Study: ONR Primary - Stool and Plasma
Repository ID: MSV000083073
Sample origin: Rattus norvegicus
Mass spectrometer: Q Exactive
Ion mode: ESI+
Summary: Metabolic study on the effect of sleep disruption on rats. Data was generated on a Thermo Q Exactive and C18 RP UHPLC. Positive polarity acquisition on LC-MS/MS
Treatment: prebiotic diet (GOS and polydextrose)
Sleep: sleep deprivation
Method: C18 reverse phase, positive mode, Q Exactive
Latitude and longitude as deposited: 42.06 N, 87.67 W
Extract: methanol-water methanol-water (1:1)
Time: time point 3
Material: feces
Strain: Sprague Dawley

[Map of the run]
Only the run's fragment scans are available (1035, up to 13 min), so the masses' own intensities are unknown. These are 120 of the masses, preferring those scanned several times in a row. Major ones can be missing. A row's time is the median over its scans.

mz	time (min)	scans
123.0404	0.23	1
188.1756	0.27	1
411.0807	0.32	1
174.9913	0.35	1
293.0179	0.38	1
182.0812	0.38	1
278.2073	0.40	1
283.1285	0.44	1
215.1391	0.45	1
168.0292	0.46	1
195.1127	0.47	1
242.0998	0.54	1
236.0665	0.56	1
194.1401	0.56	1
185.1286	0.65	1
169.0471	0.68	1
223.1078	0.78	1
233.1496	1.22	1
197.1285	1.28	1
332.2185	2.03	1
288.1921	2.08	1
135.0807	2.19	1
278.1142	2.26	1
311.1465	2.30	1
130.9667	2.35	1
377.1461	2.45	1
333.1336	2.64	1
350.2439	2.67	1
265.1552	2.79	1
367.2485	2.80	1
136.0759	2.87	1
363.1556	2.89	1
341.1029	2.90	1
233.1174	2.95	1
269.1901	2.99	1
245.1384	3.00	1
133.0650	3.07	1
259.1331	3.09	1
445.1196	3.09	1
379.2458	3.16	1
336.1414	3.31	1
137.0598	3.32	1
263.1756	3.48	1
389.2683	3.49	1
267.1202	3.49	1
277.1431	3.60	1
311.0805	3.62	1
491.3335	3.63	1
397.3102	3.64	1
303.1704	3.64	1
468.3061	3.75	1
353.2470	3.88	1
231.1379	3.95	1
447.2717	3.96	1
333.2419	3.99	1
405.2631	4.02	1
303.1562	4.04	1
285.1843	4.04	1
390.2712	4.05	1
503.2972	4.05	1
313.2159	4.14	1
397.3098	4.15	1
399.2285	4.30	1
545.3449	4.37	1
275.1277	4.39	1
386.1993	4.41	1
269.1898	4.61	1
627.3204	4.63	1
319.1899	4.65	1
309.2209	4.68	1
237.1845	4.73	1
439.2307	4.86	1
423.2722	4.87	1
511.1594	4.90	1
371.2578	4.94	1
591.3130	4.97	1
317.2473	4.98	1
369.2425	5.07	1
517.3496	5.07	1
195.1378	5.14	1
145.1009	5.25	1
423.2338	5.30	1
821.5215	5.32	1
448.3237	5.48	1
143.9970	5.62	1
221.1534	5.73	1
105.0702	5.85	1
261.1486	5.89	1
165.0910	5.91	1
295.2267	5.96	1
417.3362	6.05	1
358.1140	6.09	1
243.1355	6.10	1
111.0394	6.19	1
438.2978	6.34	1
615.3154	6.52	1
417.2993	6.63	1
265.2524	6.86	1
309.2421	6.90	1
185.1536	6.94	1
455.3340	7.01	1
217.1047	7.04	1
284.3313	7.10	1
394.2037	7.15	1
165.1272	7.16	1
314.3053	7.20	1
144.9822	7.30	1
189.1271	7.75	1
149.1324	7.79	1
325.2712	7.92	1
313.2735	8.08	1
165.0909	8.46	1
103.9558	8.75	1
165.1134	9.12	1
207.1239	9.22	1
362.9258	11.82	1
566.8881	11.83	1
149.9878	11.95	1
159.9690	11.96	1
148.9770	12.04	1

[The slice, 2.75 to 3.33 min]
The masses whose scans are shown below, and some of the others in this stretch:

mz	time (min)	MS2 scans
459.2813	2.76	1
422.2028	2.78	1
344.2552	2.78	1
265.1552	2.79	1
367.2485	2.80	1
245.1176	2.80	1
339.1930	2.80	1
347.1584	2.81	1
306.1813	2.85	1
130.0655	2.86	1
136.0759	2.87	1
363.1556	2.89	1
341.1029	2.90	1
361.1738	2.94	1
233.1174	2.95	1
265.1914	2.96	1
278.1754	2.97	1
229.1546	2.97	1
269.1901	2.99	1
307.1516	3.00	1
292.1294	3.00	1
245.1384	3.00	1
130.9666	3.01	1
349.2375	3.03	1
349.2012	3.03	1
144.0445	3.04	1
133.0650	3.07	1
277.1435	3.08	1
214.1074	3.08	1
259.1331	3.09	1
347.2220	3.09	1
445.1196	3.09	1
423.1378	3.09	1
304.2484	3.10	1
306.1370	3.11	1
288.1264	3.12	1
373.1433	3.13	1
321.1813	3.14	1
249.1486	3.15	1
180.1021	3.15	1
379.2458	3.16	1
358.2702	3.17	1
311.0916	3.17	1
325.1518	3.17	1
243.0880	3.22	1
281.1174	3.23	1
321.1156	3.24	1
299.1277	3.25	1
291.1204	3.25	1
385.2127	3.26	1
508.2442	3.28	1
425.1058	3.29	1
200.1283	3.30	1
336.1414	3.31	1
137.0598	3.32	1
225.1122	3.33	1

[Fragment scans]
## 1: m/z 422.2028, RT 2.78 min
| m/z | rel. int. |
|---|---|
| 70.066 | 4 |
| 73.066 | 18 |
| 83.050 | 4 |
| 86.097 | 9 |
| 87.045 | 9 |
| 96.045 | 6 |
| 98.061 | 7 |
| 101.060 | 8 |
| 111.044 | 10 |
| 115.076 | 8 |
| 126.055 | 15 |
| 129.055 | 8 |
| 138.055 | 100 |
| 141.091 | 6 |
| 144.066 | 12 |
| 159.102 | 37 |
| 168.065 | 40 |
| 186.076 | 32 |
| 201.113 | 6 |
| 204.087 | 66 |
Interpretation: Tentative composition C19H28N5O6+. This spectrum alone may not be enough to confirm it.
Peak formulas, by exact mass: 70.066 C4H8N+; 73.066 C4H9O+; 83.050 C5H7O+; 86.097 C5H12N+; 87.045 C4H7O2+; 96.045 C5H6NO+; 98.061 C5H8NO+; 101.060 C5H9O2+; 111.044 C6H7O2+; 115.076 C6H11O2+; 126.055 C6H8NO2+; 129.055 C6H9O3+; 138.055 C7H8NO2+; 141.091 C8H13O2+; 144.066 C6H10NO3+; 159.102 C8H15O3+; 168.065 C8H10NO3+; 186.076 C8H12NO4+; 201.113 C10H17O4+; 204.087 C8H14NO5+

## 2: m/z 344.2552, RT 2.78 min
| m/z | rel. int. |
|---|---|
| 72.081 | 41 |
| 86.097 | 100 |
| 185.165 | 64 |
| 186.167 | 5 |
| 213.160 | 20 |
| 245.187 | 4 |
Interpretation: Likely formula C17H33N3O4 ([M+H]+, ion C17H34N3O4+). Class: Polypeptides.
Possible structures for C17H33N3O4 [M+H]+ (probability): Val-Ile-Ile, CCC(C)C(NC(=O)C(NC(=O)C(N)C(C)C)C(C)CC)C(=O)O 0.06; Val-Ile-Leu, CCC(C)C(NC(=O)C(N)C(C)C)C(=O)NC(CC(C)C)C(=O)O 0.04; Val-Leu-Ile, CCC(C)C(NC(=O)C(CC(C)C)NC(=O)C(N)C(C)C)C(=O)O 0.03; other 0.87
Peak formulas, by exact mass: 72.081 C4H10N+; 86.097 C5H12N+; 185.165 C10H21N2O+; 213.160 C11H21N2O2+; 245.187 C12H25N2O3+ (C5H9NO lost)

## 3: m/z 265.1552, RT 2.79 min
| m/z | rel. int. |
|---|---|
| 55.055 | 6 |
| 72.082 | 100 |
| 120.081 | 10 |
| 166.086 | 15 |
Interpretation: [M+H]+ of C14H20N2O3; probably Valylphenylalanine, CC(C)C(N)C(=O)NC(Cc1ccccc1)C(=O)O or a near isomer. Class: Carboxylic acids and derivatives.
Possible structures for C14H20N2O3 [M+H]+ (probability): Valylphenylalanine, CC(C)C(N)C(=O)NC(Cc1ccccc1)C(=O)O 0.42; other 0.58
Peak formulas, by exact mass: 55.055 C4H7+; 72.082 C4H10N+; 120.081 C8H10N+; 166.086 C9H12NO2+ (C5H9NO lost)

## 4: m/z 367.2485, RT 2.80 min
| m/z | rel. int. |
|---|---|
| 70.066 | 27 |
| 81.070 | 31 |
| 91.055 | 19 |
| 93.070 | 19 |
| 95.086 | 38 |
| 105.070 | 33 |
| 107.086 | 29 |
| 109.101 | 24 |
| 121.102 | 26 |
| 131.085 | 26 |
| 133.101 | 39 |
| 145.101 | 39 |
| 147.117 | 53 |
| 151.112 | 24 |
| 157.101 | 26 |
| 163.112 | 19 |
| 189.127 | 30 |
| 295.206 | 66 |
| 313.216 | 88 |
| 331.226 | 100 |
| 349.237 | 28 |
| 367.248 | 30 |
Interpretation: Small ions: 163.112 C11H15O+, 157.101 C12H13+, 151.112 C10H15O+, 147.117 C11H15+, 145.101 C11H13+, 133.101 C10H13+, 131.085 C10H11+, 121.102 C9H13+, 109.101 C8H13+, 107.086 C8H11+, 105.070 C8H9+, 95.086 C7H11+, 93.070 C7H9+, 91.055 C7H7+, 81.070 C6H9+, 70.066 C4H8N+. No formula scored well. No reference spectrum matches.

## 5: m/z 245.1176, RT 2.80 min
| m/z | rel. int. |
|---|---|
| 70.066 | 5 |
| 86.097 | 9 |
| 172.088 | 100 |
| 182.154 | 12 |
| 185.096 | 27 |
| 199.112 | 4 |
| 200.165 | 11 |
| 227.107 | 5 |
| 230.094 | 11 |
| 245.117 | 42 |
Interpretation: Likely formula C15H16O3 ([M+H]+, ion C15H17O3+).
Peak formulas, by exact mass: 172.088 C12H12O+•; 185.096 C13H13O+ (C2H4O2 lost); 199.112 C14H15O+ (CH2O2 lost); 227.107 C15H15O2+ (H2O lost); 230.094 C14H14O3+•; 245.117 C15H17O3+ (precursor)

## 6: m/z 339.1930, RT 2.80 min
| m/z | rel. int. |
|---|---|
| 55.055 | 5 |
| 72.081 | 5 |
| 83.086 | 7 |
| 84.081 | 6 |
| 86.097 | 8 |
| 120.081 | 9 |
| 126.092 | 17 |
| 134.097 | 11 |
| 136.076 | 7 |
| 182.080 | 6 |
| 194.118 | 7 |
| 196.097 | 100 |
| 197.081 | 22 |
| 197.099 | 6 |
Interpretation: Tentative composition C20H28NaO3+. Another ion of the same compound would help confirm this. Some main peaks are unassigned, so the spectrum may be mixed.

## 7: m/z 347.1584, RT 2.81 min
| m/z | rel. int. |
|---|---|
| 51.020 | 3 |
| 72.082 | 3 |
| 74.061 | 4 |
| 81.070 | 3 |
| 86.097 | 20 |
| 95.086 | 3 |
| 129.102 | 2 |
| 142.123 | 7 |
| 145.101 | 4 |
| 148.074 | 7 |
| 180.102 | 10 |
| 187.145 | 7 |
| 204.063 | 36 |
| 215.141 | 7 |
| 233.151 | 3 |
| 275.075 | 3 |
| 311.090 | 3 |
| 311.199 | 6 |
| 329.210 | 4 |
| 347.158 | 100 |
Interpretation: Small ions: 145.101 C11H13+, 142.123 C8H16NO+, 129.102 C6H13N2O+, 95.086 C7H11+, 86.097 C5H12N+, 81.070 C6H9+, 74.061 C3H8NO+. No formula scored well. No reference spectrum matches.

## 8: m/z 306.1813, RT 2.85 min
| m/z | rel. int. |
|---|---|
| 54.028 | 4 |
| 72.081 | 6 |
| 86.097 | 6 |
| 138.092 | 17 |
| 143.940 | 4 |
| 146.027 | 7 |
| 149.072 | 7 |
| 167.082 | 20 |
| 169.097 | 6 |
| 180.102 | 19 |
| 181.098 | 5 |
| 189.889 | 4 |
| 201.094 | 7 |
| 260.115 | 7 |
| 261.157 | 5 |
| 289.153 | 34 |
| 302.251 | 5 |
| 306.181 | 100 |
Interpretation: Tentative composition C16H24N3O3+.
Peak formulas, by exact mass: 72.081 C4H10N+; 86.097 C5H12N+; 138.092 C8H12NO+; 149.072 C8H9N2O+; 167.082 C8H11N2O2+; 169.097 C8H13N2O2+; 180.102 C10H14NO2+; 181.098 C9H13N2O2+; 260.115 C14H16N2O3+•; 306.181 C16H24N3O3+ (precursor)

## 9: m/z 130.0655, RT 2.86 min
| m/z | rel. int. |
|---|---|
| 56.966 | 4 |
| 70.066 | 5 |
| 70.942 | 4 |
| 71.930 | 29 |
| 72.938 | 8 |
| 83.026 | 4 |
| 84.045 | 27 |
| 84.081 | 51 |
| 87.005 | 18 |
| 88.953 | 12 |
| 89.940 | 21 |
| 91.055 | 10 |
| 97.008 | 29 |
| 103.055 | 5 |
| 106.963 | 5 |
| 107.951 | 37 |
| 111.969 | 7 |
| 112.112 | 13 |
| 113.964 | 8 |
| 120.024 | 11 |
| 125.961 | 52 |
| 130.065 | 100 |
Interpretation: Tentative composition C9H8N+. Some main peaks are unassigned, so the spectrum may be mixed.

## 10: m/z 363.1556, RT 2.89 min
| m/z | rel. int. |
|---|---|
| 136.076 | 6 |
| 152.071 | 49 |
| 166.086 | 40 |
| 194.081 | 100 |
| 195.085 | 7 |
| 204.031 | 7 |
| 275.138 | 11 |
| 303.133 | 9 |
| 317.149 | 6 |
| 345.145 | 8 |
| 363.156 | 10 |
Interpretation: Tentative composition C18H23N2O6+.
Peak formulas, by exact mass: 136.076 C8H10NO+; 152.071 C8H10NO2+; 166.086 C9H12NO2+; 194.081 C10H12NO3+; 303.133 C16H19N2O4+ (C2H4O2 lost); 317.149 C17H21N2O4+ (CH2O2 lost); 345.145 C18H21N2O5+ (H2O lost); 363.156 C18H23N2O6+ (precursor)

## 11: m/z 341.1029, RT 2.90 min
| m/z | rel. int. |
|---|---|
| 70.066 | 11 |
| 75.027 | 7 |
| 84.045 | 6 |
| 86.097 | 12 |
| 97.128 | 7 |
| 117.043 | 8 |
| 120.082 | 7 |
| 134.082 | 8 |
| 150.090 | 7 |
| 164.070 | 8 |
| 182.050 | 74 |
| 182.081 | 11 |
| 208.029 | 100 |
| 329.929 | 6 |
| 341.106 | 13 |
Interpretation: Small ions: 134.082 C5H12NO3+, 120.082 C8H10N+, 86.097 C5H12N+, 84.045 C4H6NO+. No formula scored well. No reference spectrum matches.

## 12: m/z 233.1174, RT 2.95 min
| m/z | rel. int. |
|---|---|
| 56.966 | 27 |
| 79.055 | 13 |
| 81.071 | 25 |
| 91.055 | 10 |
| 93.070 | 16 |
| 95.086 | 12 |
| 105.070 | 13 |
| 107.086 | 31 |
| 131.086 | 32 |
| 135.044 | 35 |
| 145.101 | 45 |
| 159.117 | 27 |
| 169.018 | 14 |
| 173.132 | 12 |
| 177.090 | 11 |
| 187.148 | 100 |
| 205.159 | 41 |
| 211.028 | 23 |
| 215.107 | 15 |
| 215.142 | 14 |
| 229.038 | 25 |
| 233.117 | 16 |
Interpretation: Tentative composition C14H17O3+.
Peak formulas, by exact mass: 79.055 C6H7+; 81.071 C6H9+; 91.055 C7H7+; 93.070 C7H9+; 95.086 C7H11+; 105.070 C8H9+; 107.086 C8H11+; 131.086 C10H11+; 135.044 C8H7O2+ (C6H10O lost); 145.101 C11H13+ (C3H4O3 lost); 159.117 C12H15+ (C2H2O3 lost); 177.090 C11H13O2+ (C3H4O lost); 215.107 C14H15O2+ (H2O lost); 233.117 C14H17O3+ (precursor)

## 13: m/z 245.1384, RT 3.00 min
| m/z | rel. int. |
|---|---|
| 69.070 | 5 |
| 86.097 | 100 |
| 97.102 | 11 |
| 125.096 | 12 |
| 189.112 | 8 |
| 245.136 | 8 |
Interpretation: Small ions: 125.096 C8H13O+, 97.102 C7H13+, 86.097 C5H12N+, 69.070 C5H9+. No formula scored well. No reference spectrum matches.

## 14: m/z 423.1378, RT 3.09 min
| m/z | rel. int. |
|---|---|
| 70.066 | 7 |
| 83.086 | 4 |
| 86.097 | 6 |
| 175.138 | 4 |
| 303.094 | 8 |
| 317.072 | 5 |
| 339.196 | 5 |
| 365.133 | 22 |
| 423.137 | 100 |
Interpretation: Small ions: 86.097 C5H12N+, 83.086 C6H11+, 70.066 C4H8N+. No formula scored well. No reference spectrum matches.

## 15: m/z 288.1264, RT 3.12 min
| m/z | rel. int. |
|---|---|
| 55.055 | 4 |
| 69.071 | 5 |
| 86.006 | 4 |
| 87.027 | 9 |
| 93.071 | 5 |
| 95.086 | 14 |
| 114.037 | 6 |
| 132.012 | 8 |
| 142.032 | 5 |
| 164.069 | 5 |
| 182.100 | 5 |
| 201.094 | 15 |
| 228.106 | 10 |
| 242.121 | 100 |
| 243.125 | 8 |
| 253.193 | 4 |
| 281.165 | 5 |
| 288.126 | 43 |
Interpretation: The ion is C13H22NO4S+. Class: Carboxylic acids and derivatives.
Peak formulas, by exact mass: 55.055 C4H7+; 69.071 C5H9+; 86.006 C3H4NS+; 87.027 C4H7S+; 93.071 C7H9+; 95.086 C7H11+; 114.037 C5H8NS+; 132.012 C4H6NO2S+; 142.032 C6H8NOS+; 182.100 C10H16NS+; 201.094 C10H17O2S+ (C3H5NO2 lost); 228.106 C11H18NO2S+ (C2H4O2 lost); 242.121 C12H20NO2S+ (CH2O2 lost); 288.126 C13H22NO4S+ (precursor)

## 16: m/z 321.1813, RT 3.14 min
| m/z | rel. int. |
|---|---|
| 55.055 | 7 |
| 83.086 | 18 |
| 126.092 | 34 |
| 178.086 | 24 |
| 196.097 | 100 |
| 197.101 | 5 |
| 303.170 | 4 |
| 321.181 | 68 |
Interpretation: Tentative composition C17H25N2O4+.
Peak formulas, by exact mass: 55.055 C4H7+; 83.086 C6H11+; 126.092 C7H12NO+; 178.086 C10H12NO2+; 196.097 C10H14NO3+; 303.170 C17H23N2O3+ (H2O lost); 321.181 C17H25N2O4+ (precursor)

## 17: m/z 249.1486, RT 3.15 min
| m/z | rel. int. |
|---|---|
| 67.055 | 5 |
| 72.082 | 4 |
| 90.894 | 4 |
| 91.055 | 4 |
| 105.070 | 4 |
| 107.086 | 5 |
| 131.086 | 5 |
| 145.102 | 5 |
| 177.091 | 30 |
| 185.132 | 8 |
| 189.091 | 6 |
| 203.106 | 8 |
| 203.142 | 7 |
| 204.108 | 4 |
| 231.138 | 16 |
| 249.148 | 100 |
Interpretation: The ion is C15H21O3+.
Peak formulas, by exact mass: 67.055 C5H7+; 91.055 C7H7+; 105.070 C8H9+; 107.086 C8H11+; 131.086 C10H11+; 145.102 C11H13+; 177.091 C11H13O2+ (C4H8O lost); 185.132 C14H17+ (CH2O2 + H2O lost); 189.091 C12H13O2+ (C3H8O lost); 203.106 C13H15O2+ (C2H6O lost); 231.138 C15H19O2+ (H2O lost); 249.148 C15H21O3+ (precursor)

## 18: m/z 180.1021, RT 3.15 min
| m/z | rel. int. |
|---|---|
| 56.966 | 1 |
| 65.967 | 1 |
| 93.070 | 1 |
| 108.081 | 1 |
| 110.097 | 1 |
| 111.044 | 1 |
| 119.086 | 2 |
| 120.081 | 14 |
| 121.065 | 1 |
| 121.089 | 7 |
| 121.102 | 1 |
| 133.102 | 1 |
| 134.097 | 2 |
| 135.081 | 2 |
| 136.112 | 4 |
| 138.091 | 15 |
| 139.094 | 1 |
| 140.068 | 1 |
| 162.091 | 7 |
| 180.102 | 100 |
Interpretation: The ion is C10H14NO2+.
Peak formulas, by exact mass: 93.070 C7H9+ (C3H5NO2 lost); 108.081 C7H10N+ (C3H4O2 lost); 110.097 C7H12N+ (C3H2O2 lost); 111.044 C6H7O2+ (C4H7N lost); 119.086 C9H11+ (CH3NO2 lost); 120.081 C8H10N+ (C2H4O2 lost); 121.065 C8H9O+ (C2H5NO lost); 121.089 C8H11N+•; 121.102 C9H13+ (CHNO2 lost); 134.097 C9H12N+ (CH2O2 lost); 135.081 C9H11O+ (CH3NO lost); 136.112 C9H14N+ (CO2 lost); 138.091 C8H12NO+ (C2H2O lost); 162.091 C10H12NO+ (H2O lost); 180.102 C10H14NO2+ (precursor)

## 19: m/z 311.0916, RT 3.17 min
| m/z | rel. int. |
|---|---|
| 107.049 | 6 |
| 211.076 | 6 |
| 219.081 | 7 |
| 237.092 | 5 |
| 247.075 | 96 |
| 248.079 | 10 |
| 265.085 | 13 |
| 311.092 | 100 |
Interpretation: Likely formula C18H14O5 ([M+H]+, ion C18H15O5+).
Peak formulas, by exact mass: 107.049 C7H7O+; 211.076 C14H11O2+; 219.081 C16H11O+ (C2H4O4 lost); 237.092 C16H13O2+ (C2H2O3 lost); 247.075 C17H11O2+ (CH2O2 + H2O lost); 311.092 C18H15O5+ (precursor)

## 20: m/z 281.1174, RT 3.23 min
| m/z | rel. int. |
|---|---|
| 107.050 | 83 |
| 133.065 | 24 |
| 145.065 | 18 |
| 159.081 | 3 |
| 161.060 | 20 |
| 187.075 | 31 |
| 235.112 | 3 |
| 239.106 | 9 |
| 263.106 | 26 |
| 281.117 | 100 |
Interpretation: The ion is C18H17O3+.
Peak formulas, by exact mass: 107.050 C7H7O+; 133.065 C9H9O+; 145.065 C10H9O+; 159.081 C11H11O+; 161.060 C10H9O2+; 187.075 C12H11O2+ (C6H6O lost); 235.112 C17H15O+ (CH2O2 lost); 239.106 C16H15O2+ (C2H2O lost); 263.106 C18H15O2+ (H2O lost); 281.117 C18H17O3+ (precursor)

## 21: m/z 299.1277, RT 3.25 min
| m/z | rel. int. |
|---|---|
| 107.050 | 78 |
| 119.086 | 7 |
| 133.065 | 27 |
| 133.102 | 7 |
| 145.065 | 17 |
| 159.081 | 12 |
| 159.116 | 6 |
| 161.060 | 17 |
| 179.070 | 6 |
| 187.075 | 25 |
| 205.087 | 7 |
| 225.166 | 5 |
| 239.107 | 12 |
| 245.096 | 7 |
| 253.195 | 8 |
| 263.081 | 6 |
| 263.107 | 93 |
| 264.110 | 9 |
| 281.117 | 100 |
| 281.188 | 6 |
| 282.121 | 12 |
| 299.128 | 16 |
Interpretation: C18H18O4, [M+H]+: Enterolactone or an isomer (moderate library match). O=C1OCC(Cc2cccc(O)c2)C1Cc1cccc(O)c1. Compound class: Furanoid lignans.
Peak formulas, by exact mass: 107.050 C7H7O+; 133.065 C9H9O+; 145.065 C10H9O+; 159.081 C11H11O+; 161.060 C10H9O2+; 179.070 C10H11O3+; 187.075 C12H11O2+; 205.087 C12H13O3+ (C6H6O lost); 239.107 C16H15O2+ (C2H4O2 lost); 263.107 C18H15O2+ (2 H2O lost); 281.117 C18H17O3+ (H2O lost); 299.128 C18H19O4+ (precursor)

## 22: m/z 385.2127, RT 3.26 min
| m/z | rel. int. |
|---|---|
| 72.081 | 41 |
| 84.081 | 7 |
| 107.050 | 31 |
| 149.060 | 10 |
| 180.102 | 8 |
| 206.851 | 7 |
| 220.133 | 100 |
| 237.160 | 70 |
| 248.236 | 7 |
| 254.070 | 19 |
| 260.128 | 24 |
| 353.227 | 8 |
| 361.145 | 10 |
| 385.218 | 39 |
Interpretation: The ion is C22H29N2O4+.
Peak formulas, by exact mass: 72.081 C4H10N+; 84.081 C5H10N+; 107.050 C7H7O+; 149.060 C9H9O2+; 180.102 C10H14NO2+; 220.133 C13H18NO2+; 237.160 C13H21N2O2+; 260.128 C15H18NO3+

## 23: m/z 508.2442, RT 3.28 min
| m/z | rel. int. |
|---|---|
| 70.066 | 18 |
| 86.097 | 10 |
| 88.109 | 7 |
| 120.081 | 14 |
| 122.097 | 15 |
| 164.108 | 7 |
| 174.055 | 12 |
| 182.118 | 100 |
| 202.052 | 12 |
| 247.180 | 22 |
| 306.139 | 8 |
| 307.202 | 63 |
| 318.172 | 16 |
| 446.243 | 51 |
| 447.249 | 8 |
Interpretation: Small ions: 122.097 C8H12N+, 120.081 C8H10N+, 86.097 C5H12N+, 70.066 C4H8N+. No formula scored well. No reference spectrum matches.

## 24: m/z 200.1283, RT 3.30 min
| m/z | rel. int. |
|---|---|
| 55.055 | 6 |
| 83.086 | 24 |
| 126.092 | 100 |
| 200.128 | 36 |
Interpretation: Likely formula C10H17NO3 ([M+H]+, ion C10H18NO3+).
Peak formulas, by exact mass: 55.055 C4H7+; 83.086 C6H11+; 126.092 C7H12NO+ (C3H6O2 lost); 200.128 C10H18NO3+ (precursor)

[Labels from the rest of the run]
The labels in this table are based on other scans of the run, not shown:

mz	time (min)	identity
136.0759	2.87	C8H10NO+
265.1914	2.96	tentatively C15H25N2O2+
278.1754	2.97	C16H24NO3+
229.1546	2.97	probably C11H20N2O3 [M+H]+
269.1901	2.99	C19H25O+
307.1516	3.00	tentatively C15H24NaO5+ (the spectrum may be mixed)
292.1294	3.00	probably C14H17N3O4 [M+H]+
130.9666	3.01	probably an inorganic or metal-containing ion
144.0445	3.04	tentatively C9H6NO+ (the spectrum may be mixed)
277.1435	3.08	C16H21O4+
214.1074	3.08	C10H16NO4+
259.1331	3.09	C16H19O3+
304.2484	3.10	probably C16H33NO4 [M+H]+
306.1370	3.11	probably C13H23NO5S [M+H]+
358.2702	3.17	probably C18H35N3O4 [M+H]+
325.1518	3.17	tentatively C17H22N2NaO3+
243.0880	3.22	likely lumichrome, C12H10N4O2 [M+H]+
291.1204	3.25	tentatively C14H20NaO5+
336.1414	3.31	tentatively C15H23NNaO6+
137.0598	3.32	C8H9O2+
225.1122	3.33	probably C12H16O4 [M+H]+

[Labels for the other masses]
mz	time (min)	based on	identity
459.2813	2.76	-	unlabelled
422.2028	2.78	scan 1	tentatively C19H28N5O6+
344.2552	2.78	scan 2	probably C17H33N3O4 [M+H]+
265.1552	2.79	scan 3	likely Valylphenylalanine or an isomer, C14H20N2O3 [M+H]+
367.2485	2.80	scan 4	unlabelled
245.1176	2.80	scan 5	probably C15H16O3 [M+H]+
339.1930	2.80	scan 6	tentatively C20H28NaO3+ (the spectrum may be mixed)
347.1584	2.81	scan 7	unlabelled
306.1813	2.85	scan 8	tentatively C16H24N3O3+
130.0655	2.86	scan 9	tentatively C9H8N+ (the spectrum may be mixed)
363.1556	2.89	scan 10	tentatively C18H23N2O6+
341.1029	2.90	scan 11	unlabelled
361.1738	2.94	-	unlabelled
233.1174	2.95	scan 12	tentatively C14H17O3+
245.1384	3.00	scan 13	unlabelled
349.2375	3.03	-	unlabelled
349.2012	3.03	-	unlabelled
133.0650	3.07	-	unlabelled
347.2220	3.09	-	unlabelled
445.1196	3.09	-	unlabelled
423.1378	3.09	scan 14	unlabelled
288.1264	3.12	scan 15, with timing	probably [M+H-H2O]+ of the molecule that gives 306.1370 (C13H23NO5S)
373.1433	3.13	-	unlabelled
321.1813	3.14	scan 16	tentatively C17H25N2O4+
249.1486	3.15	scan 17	C15H21O3+
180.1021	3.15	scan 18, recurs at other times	C10H14NO2+ (perhaps background, or a peak's tail)
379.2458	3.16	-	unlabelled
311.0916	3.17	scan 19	probably C18H14O5 [M+H]+
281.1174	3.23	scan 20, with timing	probably [M+H-H2O]+ of the molecule that gives 299.1277 (tentatively Enterolactone or an isomer)
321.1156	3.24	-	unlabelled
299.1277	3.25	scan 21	tentatively Enterolactone or an isomer, C18H18O4 [M+H]+
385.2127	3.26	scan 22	C22H29N2O4+
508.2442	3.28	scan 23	unlabelled
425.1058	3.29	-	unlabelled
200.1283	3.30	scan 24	probably C10H17NO3 [M+H]+

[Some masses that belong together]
- At 3.11 min, 2 masses probably come from one molecule, C13H23NO5S: 306.1370 [M+H]+ and 288.1264 [M+H-H2O]+.
- At 3.25 min, 2 masses probably come from one molecule, tentatively Enterolactone or an isomer (C18H18O4): 299.1277 [M+H]+ and 281.1174 [M+H-H2O]+.